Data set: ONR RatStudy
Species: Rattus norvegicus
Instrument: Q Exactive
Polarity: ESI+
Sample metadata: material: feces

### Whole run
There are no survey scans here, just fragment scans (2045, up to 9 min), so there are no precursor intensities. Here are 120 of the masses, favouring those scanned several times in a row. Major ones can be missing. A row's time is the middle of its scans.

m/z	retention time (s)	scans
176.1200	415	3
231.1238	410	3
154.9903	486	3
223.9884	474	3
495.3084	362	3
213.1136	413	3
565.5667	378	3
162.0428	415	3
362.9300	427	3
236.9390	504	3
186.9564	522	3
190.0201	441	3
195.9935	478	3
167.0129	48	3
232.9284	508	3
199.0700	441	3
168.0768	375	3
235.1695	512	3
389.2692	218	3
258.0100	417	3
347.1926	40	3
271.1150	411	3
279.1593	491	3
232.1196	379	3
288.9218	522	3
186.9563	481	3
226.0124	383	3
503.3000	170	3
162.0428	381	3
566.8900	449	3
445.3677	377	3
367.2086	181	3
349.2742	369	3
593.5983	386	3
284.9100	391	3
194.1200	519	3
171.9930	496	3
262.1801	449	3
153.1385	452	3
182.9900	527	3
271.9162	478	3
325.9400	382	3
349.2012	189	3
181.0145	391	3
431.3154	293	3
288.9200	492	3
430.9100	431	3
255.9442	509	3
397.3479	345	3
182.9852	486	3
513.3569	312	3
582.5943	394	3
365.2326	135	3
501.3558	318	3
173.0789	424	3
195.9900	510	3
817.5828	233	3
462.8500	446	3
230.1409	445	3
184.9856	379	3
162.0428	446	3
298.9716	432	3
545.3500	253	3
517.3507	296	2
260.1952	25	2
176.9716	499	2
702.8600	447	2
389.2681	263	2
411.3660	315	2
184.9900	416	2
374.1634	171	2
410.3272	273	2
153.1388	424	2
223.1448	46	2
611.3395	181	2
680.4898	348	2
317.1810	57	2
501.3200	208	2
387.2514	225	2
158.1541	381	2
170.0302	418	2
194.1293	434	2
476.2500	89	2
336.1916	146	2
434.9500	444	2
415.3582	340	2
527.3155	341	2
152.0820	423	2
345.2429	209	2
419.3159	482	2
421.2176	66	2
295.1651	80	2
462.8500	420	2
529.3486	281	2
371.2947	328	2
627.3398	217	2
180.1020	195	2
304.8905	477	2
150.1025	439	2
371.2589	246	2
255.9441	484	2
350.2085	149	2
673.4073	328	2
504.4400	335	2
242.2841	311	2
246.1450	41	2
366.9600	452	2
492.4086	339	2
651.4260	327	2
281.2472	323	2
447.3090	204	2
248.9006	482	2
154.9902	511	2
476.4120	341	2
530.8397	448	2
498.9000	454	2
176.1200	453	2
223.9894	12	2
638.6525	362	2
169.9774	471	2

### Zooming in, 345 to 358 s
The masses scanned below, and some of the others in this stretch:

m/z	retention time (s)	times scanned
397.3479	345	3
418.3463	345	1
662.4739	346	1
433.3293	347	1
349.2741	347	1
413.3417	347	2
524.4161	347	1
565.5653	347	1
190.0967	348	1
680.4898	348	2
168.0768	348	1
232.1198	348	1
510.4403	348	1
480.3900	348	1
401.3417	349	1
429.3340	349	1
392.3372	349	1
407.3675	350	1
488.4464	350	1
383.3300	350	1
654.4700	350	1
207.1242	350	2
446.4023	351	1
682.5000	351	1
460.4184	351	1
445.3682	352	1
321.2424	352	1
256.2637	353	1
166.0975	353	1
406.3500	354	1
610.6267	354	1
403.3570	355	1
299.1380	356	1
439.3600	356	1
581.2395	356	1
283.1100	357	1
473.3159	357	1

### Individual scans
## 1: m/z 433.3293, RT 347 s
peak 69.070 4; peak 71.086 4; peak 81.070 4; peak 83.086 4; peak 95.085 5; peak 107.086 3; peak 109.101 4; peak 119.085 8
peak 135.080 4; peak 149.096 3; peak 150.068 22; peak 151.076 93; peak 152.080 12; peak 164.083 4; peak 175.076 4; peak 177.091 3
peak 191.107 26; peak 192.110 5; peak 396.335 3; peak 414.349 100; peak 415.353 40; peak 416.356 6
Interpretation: Best ion formula, uncertain: C27H45O4+. This scan alone may not settle the call. Some main peaks are unassigned, so the spectrum may be mixed.

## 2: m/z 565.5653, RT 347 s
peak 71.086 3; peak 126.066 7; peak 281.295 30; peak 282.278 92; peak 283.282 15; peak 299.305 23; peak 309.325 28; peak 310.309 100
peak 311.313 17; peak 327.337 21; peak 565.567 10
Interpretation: [M+H]+ of C36H72N2O2; probably N-[2-(hexadecanoylamino)ethyl]octadecanamide, CCCCCCCCCCCCCCCCCC(=O)NCCNC(=O)CCCCCCCCCCCCCCC or a near isomer. Confidence 0.73. Likely class: Fatty Acyls.
Peak formulas, by exact mass: 281.295: C18H37N2+ | 282.278: C18H36NO+ | 299.305: C18H39N2O+ | 309.325: C20H41N2+ | 310.309: C20H40NO+ | 327.337: C20H43N2O+ | 565.567: C36H73N2O2+ precursor

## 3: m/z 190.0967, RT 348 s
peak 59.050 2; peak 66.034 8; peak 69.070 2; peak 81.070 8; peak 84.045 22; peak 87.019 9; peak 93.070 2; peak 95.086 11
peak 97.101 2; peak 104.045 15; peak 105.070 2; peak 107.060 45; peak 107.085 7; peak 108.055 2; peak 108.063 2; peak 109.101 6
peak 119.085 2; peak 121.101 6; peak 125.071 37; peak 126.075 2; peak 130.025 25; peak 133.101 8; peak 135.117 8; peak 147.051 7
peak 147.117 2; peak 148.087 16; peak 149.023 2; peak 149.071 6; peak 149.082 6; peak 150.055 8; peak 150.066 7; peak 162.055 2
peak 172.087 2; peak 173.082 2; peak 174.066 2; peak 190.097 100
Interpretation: C10H12N3O+; most likely C10H11N3O as [M+H]+. No structure assigned. Confidence 0.89.
Peak formulas, by exact mass: 59.050: C3H7O+ | 66.034: C4H4N+ | 69.070: C5H9+ | 81.070: C6H9+ | 84.045: C4H6NO+ | 93.070: C7H9+ | 95.086: C7H11+ | 105.070: C8H9+ | 107.060: C6H7N2+ | 107.085: C8H11+ | 108.055: C5H6N3+ | 119.085: C9H11+ | 125.071: C6H9N2O+ | 148.087: C8H10N3+ | 149.071: C8H9N2O+ | 150.066: C7H8N3O+ | 174.066: C9H8N3O+ | 190.097: C10H12N3O+ precursor
Chance of each structure for C10H11N3O [M+H]+: Cc1cc(C)n2c(=O)cc(C)nc2n1 (in silico): 0.22 | none of these: 0.78

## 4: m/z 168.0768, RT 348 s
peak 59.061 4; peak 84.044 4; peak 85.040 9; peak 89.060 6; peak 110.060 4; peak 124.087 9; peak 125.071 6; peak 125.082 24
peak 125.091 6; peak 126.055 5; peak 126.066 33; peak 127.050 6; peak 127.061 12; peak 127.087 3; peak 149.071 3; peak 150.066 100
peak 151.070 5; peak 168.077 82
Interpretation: C7H10N3O2+; most likely C7H9N3O2 as [M+H]+. No structure assigned. Confidence 0.95.
Peak formulas, by exact mass: 59.061: C2H7N2+ | 85.040: C3H5N2O+ | 124.087: C6H10N3+ | 125.071: C6H9N2O+ | 126.055: C6H8NO2+ | 126.066: C5H8N3O+ | 127.050: C5H7N2O2+ | 150.066: C7H8N3O+ | 168.077: C7H10N3O2+ precursor
Chance of each structure for C7H9N3O2 [M+H]+: N-(6-methoxypyrimidin-4-yl)acetamide, COc1cc(NC(C)=O)ncn1: 0.06 | CC(=O)c1c(N)nc(C)[nH]c1=O (in silico): 0.04 | N-(2-methyl-6-oxo-1H-pyrimidin-4-yl)acetamide, CC(=O)Nc1cc(=O)[nH]c(C)n1 (in silico): 0.03 | none of these: 0.87

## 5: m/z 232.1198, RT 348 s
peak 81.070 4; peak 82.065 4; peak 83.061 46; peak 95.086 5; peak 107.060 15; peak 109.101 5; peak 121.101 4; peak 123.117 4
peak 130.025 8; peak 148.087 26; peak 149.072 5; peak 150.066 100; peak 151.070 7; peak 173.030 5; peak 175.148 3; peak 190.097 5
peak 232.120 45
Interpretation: C11H14N5O+; most likely C11H13N5O as [M+H]+. No structure assigned. Confidence 0.82.
Peak formulas, by exact mass: 83.061: C4H7N2+ | 95.086: C7H11+ | 107.060: C6H7N2+ | 109.101: C8H13+ | 148.087: C8H10N3+ | 149.072: C8H9N2O+ | 150.066: C7H8N3O+ | 190.097: C10H12N3O+ | 232.120: C11H14N5O+ precursor

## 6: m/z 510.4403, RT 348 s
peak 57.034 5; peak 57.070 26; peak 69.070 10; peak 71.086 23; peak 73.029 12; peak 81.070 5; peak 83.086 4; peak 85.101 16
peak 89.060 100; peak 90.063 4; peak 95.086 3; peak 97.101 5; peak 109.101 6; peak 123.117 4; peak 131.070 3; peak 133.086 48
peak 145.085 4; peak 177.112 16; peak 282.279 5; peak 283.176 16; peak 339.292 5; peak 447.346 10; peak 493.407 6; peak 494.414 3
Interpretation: C27H60NO7+; most likely C27H56O7 as [M+NH4]+. No structure assigned. This scan alone may not settle the call. Confidence 0.85.
Peak formulas, by exact mass: 57.034: C3H5O+ | 57.070: C4H9+ | 69.070: C5H9+ | 71.086: C5H11+ | 73.029: C3H5O2+ | 81.070: C6H9+ | 85.101: C6H13+ | 97.101: C7H13+ | 109.101: C8H13+ | 283.176: C12H27O7+
Chance of each structure for C27H56O7 [M+NH4]+: CCCCCCCCCCCCCCCOCCOCCOCCOCCOCCOCCO: 0.41 | none of these: 0.59

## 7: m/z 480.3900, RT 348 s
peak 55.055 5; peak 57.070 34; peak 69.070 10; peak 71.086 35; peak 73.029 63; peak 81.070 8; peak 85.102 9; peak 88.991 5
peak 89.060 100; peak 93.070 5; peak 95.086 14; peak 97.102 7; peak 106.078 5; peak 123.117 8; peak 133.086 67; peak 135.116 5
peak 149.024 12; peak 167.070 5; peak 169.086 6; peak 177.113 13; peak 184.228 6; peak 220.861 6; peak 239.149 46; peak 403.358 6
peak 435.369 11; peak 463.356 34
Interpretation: C25H54NO7+; most likely C25H50O7 as [M+NH4]+. No structure assigned. Confidence 0.90. Likely class: Carboxylic acids and derivatives.
Peak formulas, by exact mass: 55.055: C4H7+ | 57.070: C4H9+ | 69.070: C5H9+ | 71.086: C5H11+ | 73.029: C3H5O2+ | 81.070: C6H9+ | 85.102: C6H13+ | 93.070: C7H9+ | 95.086: C7H11+ | 97.102: C7H13+ | 123.117: C9H15+ | 135.116: C10H15+ | 167.070: C9H11O3+ | 169.086: C9H13O3+ | 239.149: C10H23O6+ | 435.369: C24H51O6+
Chance of each structure for C25H50O7 [M+NH4]+: CCCCCCCCCCCCCCOCCOCCOCCOCCOCCOC=O (in silico): 0.11 | CCCCCCCCCCCCCOCCOCCOCCOCCOCCOC(C)=O: 0.05 | none of these: 0.84

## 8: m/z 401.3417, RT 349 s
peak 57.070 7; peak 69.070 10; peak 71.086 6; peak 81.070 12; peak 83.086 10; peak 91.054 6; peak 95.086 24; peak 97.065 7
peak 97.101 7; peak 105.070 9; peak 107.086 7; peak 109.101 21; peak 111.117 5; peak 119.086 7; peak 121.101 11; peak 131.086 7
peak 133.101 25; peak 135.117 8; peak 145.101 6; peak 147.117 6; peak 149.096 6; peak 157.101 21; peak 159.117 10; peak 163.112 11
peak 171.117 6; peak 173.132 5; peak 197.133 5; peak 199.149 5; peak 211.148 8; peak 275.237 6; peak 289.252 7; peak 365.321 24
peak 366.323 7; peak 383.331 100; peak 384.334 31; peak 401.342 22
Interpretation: [M+H]+ of C27H44O2; a weak lead is 7-Oxocholesterol, CC(C)CCCC(C)C1CCC2C3C(=O)C=C4CC(O)CCC4(C)C3CCC12C or something close to it. Confidence 0.52. Likely class: Steroids and steroid derivatives.
Peak formulas, by exact mass: 57.070: C4H9+ | 69.070: C5H9+ | 71.086: C5H11+ | 81.070: C6H9+ | 83.086: C6H11+ | 91.054: C7H7+ | 95.086: C7H11+ | 97.065: C6H9O+ | 97.101: C7H13+ | 105.070: C8H9+ | 107.086: C8H11+ | 109.101: C8H13+ | 111.117: C8H15+ | 119.086: C9H11+ | 121.101: C9H13+ | 131.086: C10H11+ | 133.101: C10H13+ | 135.117: C10H15+ | 145.101: C11H13+ | 147.117: C11H15+ | 149.096: C10H13O+ | 157.101: C12H13+ | 159.117: C12H15+ | 163.112: C11H15O+ | 171.117: C13H15+ | 173.132: C13H17+ | 197.133: C15H17+ | 199.149: C15H19+ | 211.148: C16H19+ | 275.237: C19H31O+ | 289.252: C20H33O+ | 365.321: C27H41+ | 383.331: C27H43O+ | 401.342: C27H45O2+ precursor
Chance of each structure for C27H44O2 [M+H]+: 7-Oxocholesterol, CC(C)CCCC(C)C1CCC2C3C(=O)C=C4CC(O)CCC4(C)C3CCC12C: 0.28 | alfacalcidol, C=C1C(=CC=C2CCCC3(C)C2CCC3C(C)CCCC(C)C)CC(O)CC1O: 0.12 | cholesta-5,7-dien-3beta,25-diol, CC(CCCC(C)(C)O)C1CCC2C3=CC=C4CC(O)CCC4(C)C3CCC21C: 0.06 | C=C1CCC(O)CC1=CC=C1CC(O)CC2(C)C1CCC2C(C)CCCC(C)C: 0.04 | cholesta-5,7-dien-3beta,4beta-diol, CC(C)CCCC(C)C1CCC2C3=CC=C4C(O)C(O)CCC4(C)C3CCC21C: 0.04 | none of these: 0.46

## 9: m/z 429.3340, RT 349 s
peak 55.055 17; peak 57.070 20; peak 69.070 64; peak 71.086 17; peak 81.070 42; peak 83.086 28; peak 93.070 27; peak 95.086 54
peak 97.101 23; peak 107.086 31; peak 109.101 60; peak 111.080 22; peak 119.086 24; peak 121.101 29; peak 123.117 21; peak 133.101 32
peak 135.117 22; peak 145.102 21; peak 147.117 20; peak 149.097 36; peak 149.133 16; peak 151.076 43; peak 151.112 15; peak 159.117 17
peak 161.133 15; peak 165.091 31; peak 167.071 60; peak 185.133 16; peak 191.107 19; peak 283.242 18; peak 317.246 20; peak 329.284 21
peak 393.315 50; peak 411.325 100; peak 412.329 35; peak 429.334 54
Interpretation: Ion formula C28H45O3+; adduct and structure open. Confidence 0.92.
Peak formulas, by exact mass: 55.055: C4H7+ | 57.070: C4H9+ | 69.070: C5H9+ | 71.086: C5H11+ | 81.070: C6H9+ | 83.086: C6H11+ | 93.070: C7H9+ | 95.086: C7H11+ | 97.101: C7H13+ | 107.086: C8H11+ | 109.101: C8H13+ | 111.080: C7H11O+ | 119.086: C9H11+ | 121.101: C9H13+ | 123.117: C9H15+ | 133.101: C10H13+ | 135.117: C10H15+ | 145.102: C11H13+ | 147.117: C11H15+ | 149.097: C10H13O+ | 149.133: C11H17+ | 151.076: C9H11O2+ | 151.112: C10H15O+ | 159.117: C12H15+ | 161.133: C12H17+ | 165.091: C10H13O2+ | 167.071: C9H11O3+ | 185.133: C14H17+ | 191.107: C12H15O2+ | 283.242: C21H31+ | 317.246: C21H33O2+ | 329.284: C23H37O+ | 393.315: C28H41O+ | 411.325: C28H43O2+ | 429.334: C28H45O3+ precursor

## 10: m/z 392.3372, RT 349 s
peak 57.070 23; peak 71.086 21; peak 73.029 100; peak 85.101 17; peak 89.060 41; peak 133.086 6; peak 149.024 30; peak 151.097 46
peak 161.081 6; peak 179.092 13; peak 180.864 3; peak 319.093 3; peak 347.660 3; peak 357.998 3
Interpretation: C21H46NO5+; most likely C21H42O5 as [M+NH4]+. No structure assigned. Confidence 0.78.
Peak formulas, by exact mass: 57.070: C4H9+ | 71.086: C5H11+ | 73.029: C3H5O2+ | 85.101: C6H13+ | 151.097: C6H15O4+ | 161.081: C7H13O4+ | 179.092: C7H15O5+
Chance of each structure for C21H42O5 [M+NH4]+: CCCCCCCCCCCCCCOCCOCCOCCOC=O (in silico): 0.19 | none of these: 0.81

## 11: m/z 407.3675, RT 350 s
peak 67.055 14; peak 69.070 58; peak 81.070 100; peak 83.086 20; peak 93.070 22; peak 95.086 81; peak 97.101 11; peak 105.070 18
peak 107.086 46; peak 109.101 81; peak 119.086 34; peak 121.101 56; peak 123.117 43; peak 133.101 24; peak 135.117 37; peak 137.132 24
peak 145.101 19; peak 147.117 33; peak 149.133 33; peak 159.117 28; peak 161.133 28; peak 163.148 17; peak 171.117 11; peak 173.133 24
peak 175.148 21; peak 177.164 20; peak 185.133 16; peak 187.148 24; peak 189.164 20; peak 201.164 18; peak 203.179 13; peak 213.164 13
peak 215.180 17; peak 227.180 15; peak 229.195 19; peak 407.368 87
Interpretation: Ion formula C30H47+; adduct and structure open. Confidence 0.97.
Peak formulas, by exact mass: 67.055: C5H7+ | 69.070: C5H9+ | 81.070: C6H9+ | 83.086: C6H11+ | 93.070: C7H9+ | 95.086: C7H11+ | 97.101: C7H13+ | 105.070: C8H9+ | 107.086: C8H11+ | 109.101: C8H13+ | 119.086: C9H11+ | 121.101: C9H13+ | 123.117: C9H15+ | 133.101: C10H13+ | 135.117: C10H15+ | 137.132: C10H17+ | 145.101: C11H13+ | 147.117: C11H15+ | 149.133: C11H17+ | 159.117: C12H15+ | 161.133: C12H17+ | 163.148: C12H19+ | 171.117: C13H15+ | 173.133: C13H17+ | 175.148: C13H19+ | 177.164: C13H21+ | 185.133: C14H17+ | 187.148: C14H19+ | 189.164: C14H21+ | 201.164: C15H21+ | 203.179: C15H23+ | 213.164: C16H21+ | 215.180: C16H23+ | 227.180: C17H23+ | 229.195: C17H25+ | 407.368: C30H47+ precursor

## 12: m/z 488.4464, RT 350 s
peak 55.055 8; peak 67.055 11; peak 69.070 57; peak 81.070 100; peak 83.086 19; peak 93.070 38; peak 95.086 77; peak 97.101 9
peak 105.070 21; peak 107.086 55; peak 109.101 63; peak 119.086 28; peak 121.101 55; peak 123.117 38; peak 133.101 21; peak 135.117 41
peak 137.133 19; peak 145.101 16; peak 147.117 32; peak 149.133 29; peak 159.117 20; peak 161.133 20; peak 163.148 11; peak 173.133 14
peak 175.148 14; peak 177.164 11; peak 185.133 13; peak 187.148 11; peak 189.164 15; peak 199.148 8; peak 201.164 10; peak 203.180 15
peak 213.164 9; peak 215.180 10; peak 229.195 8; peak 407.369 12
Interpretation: C32H58NO2+; most likely C32H54O2 as [M+NH4]+. No structure assigned. Confidence 0.89.
Peak formulas, by exact mass: 55.055: C4H7+ | 67.055: C5H7+ | 69.070: C5H9+ | 81.070: C6H9+ | 83.086: C6H11+ | 93.070: C7H9+ | 95.086: C7H11+ | 97.101: C7H13+ | 105.070: C8H9+ | 107.086: C8H11+ | 109.101: C8H13+ | 119.086: C9H11+ | 121.101: C9H13+ | 123.117: C9H15+ | 133.101: C10H13+ | 135.117: C10H15+ | 137.133: C10H17+ | 145.101: C11H13+ | 147.117: C11H15+ | 149.133: C11H17+ | 159.117: C12H15+ | 161.133: C12H17+ | 163.148: C12H19+ | 173.133: C13H17+ | 175.148: C13H19+ | 177.164: C13H21+ | 185.133: C14H17+ | 187.148: C14H19+ | 189.164: C14H21+ | 199.148: C15H19+ | 201.164: C15H21+ | 203.180: C15H23+ | 213.164: C16H21+ | 215.180: C16H23+ | 229.195: C17H25+ | 407.369: C30H47+

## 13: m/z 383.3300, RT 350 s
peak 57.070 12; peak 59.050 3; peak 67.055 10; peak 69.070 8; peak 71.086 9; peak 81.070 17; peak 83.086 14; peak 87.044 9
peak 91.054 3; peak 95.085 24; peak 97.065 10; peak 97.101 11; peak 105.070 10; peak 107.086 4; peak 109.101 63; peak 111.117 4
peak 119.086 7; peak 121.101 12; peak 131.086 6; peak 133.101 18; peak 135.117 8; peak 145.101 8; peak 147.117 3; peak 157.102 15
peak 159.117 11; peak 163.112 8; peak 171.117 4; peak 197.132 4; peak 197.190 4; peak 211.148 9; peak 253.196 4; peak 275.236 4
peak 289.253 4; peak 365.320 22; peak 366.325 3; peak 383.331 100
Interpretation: Comes out with scan 8, and the two masses fit one molecule, C27H44O2, as [M+H]+ there and [M+H-H2O]+ here. So this ion is probably C27H43O+.
Peak formulas, by exact mass: 57.070: C4H9+ | 59.050: C3H7O+ | 67.055: C5H7+ | 69.070: C5H9+ | 71.086: C5H11+ | 81.070: C6H9+ | 83.086: C6H11+ | 91.054: C7H7+ | 95.085: C7H11+ | 97.065: C6H9O+ | 97.101: C7H13+ | 105.070: C8H9+ | 107.086: C8H11+ | 109.101: C8H13+ | 111.117: C8H15+ | 119.086: C9H11+ | 121.101: C9H13+ | 131.086: C10H11+ | 133.101: C10H13+ | 135.117: C10H15+ | 145.101: C11H13+ | 147.117: C11H15+ | 157.102: C12H13+ | 159.117: C12H15+ | 163.112: C11H15O+ | 171.117: C13H15+ | 197.132: C15H17+ | 197.190: C13H25O+ | 211.148: C16H19+ | 253.196: C19H25+ | 275.236: C19H31O+ | 289.253: C20H33O+ | 365.320: C27H41+ | 383.331: C27H43O+ precursor

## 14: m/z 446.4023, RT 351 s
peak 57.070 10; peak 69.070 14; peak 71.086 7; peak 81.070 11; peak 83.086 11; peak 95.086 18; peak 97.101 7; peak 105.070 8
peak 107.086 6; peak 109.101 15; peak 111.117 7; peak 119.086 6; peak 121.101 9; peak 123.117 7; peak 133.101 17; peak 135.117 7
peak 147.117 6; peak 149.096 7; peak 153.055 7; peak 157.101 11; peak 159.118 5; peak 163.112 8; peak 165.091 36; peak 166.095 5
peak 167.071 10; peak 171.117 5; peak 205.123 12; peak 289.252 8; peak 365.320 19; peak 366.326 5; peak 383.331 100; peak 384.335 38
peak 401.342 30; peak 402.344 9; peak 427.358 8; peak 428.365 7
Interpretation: Fragments with one fitting formula: 171.117 C13H15+, 157.101 C12H13+, 149.096 C10H13O+, 147.117 C11H15+, 135.117 C10H15+, 133.101 C10H13+, 123.117 C9H15+, 121.101 C9H13+, 119.086 C9H11+, 111.117 C8H15+, 109.101 C8H13+, 107.086 C8H11+, 105.070 C8H9+, 97.101 C7H13+, 95.086 C7H11+, 83.086 C6H11+, 81.070 C6H9+, 71.086 C5H11+, 69.070 C5H9+, 57.070 C4H9+.

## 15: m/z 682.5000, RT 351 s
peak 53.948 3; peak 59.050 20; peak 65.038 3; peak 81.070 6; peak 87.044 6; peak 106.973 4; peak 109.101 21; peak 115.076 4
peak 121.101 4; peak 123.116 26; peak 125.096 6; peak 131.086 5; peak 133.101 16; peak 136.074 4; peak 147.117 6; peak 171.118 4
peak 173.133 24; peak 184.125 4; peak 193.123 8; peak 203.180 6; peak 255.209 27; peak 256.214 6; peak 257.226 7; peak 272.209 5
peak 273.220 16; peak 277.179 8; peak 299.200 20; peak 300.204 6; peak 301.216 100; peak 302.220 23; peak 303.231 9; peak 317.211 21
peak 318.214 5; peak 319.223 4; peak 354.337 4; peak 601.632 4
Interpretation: Fragments with one fitting formula: 173.133 C13H17+, 147.117 C11H15+, 133.101 C10H13+, 125.096 C8H13O+, 123.116 C9H15+, 109.101 C8H13+, 87.044 C4H7O2+, 81.070 C6H9+, 59.050 C3H7O+.

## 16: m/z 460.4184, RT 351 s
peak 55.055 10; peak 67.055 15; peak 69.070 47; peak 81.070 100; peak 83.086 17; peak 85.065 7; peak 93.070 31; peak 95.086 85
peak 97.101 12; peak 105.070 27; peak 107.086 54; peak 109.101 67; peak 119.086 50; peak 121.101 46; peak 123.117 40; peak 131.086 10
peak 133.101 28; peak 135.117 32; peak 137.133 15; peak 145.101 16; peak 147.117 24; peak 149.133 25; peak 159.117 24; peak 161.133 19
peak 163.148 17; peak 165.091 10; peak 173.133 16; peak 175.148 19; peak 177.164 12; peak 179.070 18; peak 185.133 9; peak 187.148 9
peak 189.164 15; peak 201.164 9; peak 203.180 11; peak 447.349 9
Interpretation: C30H54NO2+; most likely C30H50O2 as [M+NH4]+. No structure assigned. Confidence 0.94.
Peak formulas, by exact mass: 55.055: C4H7+ | 67.055: C5H7+ | 69.070: C5H9+ | 81.070: C6H9+ | 83.086: C6H11+ | 85.065: C5H9O+ | 93.070: C7H9+ | 95.086: C7H11+ | 97.101: C7H13+ | 105.070: C8H9+ | 107.086: C8H11+ | 109.101: C8H13+ | 119.086: C9H11+ | 121.101: C9H13+ | 123.117: C9H15+ | 131.086: C10H11+ | 133.101: C10H13+ | 135.117: C10H15+ | 137.133: C10H17+ | 145.101: C11H13+ | 147.117: C11H15+ | 149.133: C11H17+ | 159.117: C12H15+ | 161.133: C12H17+ | 163.148: C12H19+ | 165.091: C10H13O2+ | 173.133: C13H17+ | 175.148: C13H19+ | 177.164: C13H21+ | 185.133: C14H17+ | 187.148: C14H19+ | 189.164: C14H21+ | 201.164: C15H21+ | 203.180: C15H23+

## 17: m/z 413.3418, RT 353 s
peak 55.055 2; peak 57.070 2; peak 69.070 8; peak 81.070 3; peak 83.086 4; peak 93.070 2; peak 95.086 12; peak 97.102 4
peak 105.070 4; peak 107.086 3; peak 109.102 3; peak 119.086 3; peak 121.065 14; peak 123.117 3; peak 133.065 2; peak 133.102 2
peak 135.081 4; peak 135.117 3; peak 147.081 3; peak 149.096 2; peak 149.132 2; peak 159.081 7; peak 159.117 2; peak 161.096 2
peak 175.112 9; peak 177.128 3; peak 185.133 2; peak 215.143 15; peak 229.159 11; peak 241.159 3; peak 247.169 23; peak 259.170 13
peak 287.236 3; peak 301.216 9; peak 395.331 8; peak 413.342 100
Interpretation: Ion formula C28H45O2+; adduct and structure open. Confidence 0.97.
Peak formulas, by exact mass: 55.055: C4H7+ | 57.070: C4H9+ | 69.070: C5H9+ | 81.070: C6H9+ | 83.086: C6H11+ | 93.070: C7H9+ | 95.086: C7H11+ | 97.102: C7H13+ | 105.070: C8H9+ | 107.086: C8H11+ | 109.102: C8H13+ | 119.086: C9H11+ | 121.065: C8H9O+ | 123.117: C9H15+ | 133.065: C9H9O+ | 133.102: C10H13+ | 135.081: C9H11O+ | 135.117: C10H15+ | 147.081: C10H11O+ | 149.096: C10H13O+ | 149.132: C11H17+ | 159.081: C11H11O+ | 159.117: C12H15+ | 161.096: C11H13O+ | 175.112: C12H15O+ | 177.128: C12H17O+ | 185.133: C14H17+ | 215.143: C15H19O+ | 229.159: C16H21O+ | 241.159: C17H21O+ | 247.169: C16H23O2+ | 259.170: C17H23O2+ | 287.236: C20H31O+ | 301.216: C20H29O2+ | 395.331: C28H43O+ | 413.342: C28H45O2+ precursor

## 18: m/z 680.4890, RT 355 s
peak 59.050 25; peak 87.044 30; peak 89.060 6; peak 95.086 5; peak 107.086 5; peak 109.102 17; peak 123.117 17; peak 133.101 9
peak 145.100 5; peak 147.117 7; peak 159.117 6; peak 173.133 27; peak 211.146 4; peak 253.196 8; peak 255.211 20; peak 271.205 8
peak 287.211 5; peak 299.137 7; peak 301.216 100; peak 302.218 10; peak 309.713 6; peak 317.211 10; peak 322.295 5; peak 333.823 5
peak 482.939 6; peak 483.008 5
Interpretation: Best ion formula, uncertain: C42H66NO6+. Confidence 0.59.
Peak formulas, by exact mass: 59.050: C3H7O+ | 87.044: C4H7O2+ | 95.086: C7H11+ | 107.086: C8H11+ | 109.102: C8H13+ | 123.117: C9H15+ | 133.101: C10H13+ | 145.100: C11H13+ | 147.117: C11H15+ | 159.117: C12H15+ | 173.133: C13H17+ | 253.196: C19H25+ | 255.211: C19H27+ | 271.205: C19H27O+ | 301.216: C20H29O2+ | 317.211: C20H29O3+

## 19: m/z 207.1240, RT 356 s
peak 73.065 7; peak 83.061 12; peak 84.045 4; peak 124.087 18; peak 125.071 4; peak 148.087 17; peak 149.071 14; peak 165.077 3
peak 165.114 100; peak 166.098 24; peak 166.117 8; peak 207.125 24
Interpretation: C10H15N4O+; most likely C10H14N4O as [M+H]+. No structure assigned. Confidence 0.79.
Peak formulas, by exact mass: 73.065: C4H9O+ | 83.061: C4H7N2+ | 124.087: C6H10N3+ | 148.087: C8H10N3+ | 149.071: C8H9N2O+ | 165.114: C8H13N4+ | 166.098: C8H12N3O+ | 207.125: C10H15N4O+ precursor

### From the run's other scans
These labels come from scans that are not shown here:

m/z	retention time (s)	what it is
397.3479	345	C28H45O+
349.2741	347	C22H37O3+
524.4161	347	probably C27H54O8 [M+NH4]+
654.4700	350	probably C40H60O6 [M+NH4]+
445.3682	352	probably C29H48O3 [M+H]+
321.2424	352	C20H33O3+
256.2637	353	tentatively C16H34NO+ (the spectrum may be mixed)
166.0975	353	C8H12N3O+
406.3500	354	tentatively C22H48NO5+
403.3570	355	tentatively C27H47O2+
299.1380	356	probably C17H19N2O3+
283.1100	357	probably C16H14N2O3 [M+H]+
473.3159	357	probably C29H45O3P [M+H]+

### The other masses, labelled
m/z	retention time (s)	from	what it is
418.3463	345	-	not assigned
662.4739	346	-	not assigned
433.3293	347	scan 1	tentatively C27H45O4+ (the spectrum may be mixed)
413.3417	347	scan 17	C28H45O2+
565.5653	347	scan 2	likely N-[2-(hexadecanoylamino)ethyl]octadecanamide or an isomer, C36H72N2O2 [M+H]+, usually a lab contaminant
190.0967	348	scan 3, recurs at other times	probably C10H11N3O [M+H]+ (perhaps background, or a peak's tail)
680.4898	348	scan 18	tentatively C42H66NO6+
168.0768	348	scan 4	probably C7H9N3O2 [M+H]+
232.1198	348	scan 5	probably C11H13N5O [M+H]+
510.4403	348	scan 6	probably C27H56O7 [M+NH4]+
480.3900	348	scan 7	probably C25H50O7 [M+NH4]+
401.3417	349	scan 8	tentatively 7-Oxocholesterol or an isomer, C27H44O2 [M+H]+
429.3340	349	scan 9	C28H45O3+
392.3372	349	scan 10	probably C21H42O5 [M+NH4]+
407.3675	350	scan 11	C30H47+
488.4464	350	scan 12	probably C32H54O2 [M+NH4]+
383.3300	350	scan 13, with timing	probably [M+H-H2O]+ of the molecule that gives 401.3417 (tentatively 7-Oxocholesterol or an isomer)
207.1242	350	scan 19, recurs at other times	probably C10H14N4O [M+H]+ (perhaps background, or a peak's tail)
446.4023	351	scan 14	not assigned
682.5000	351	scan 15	not assigned
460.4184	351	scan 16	probably C30H50O2 [M+NH4]+
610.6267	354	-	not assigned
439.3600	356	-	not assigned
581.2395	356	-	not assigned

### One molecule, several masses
- At 349 s, 2 masses probably come from one molecule, tentatively 7-Oxocholesterol or an isomer (C27H44O2): 401.3417 [M+H]+ and 383.3300 [M+H-H2O]+.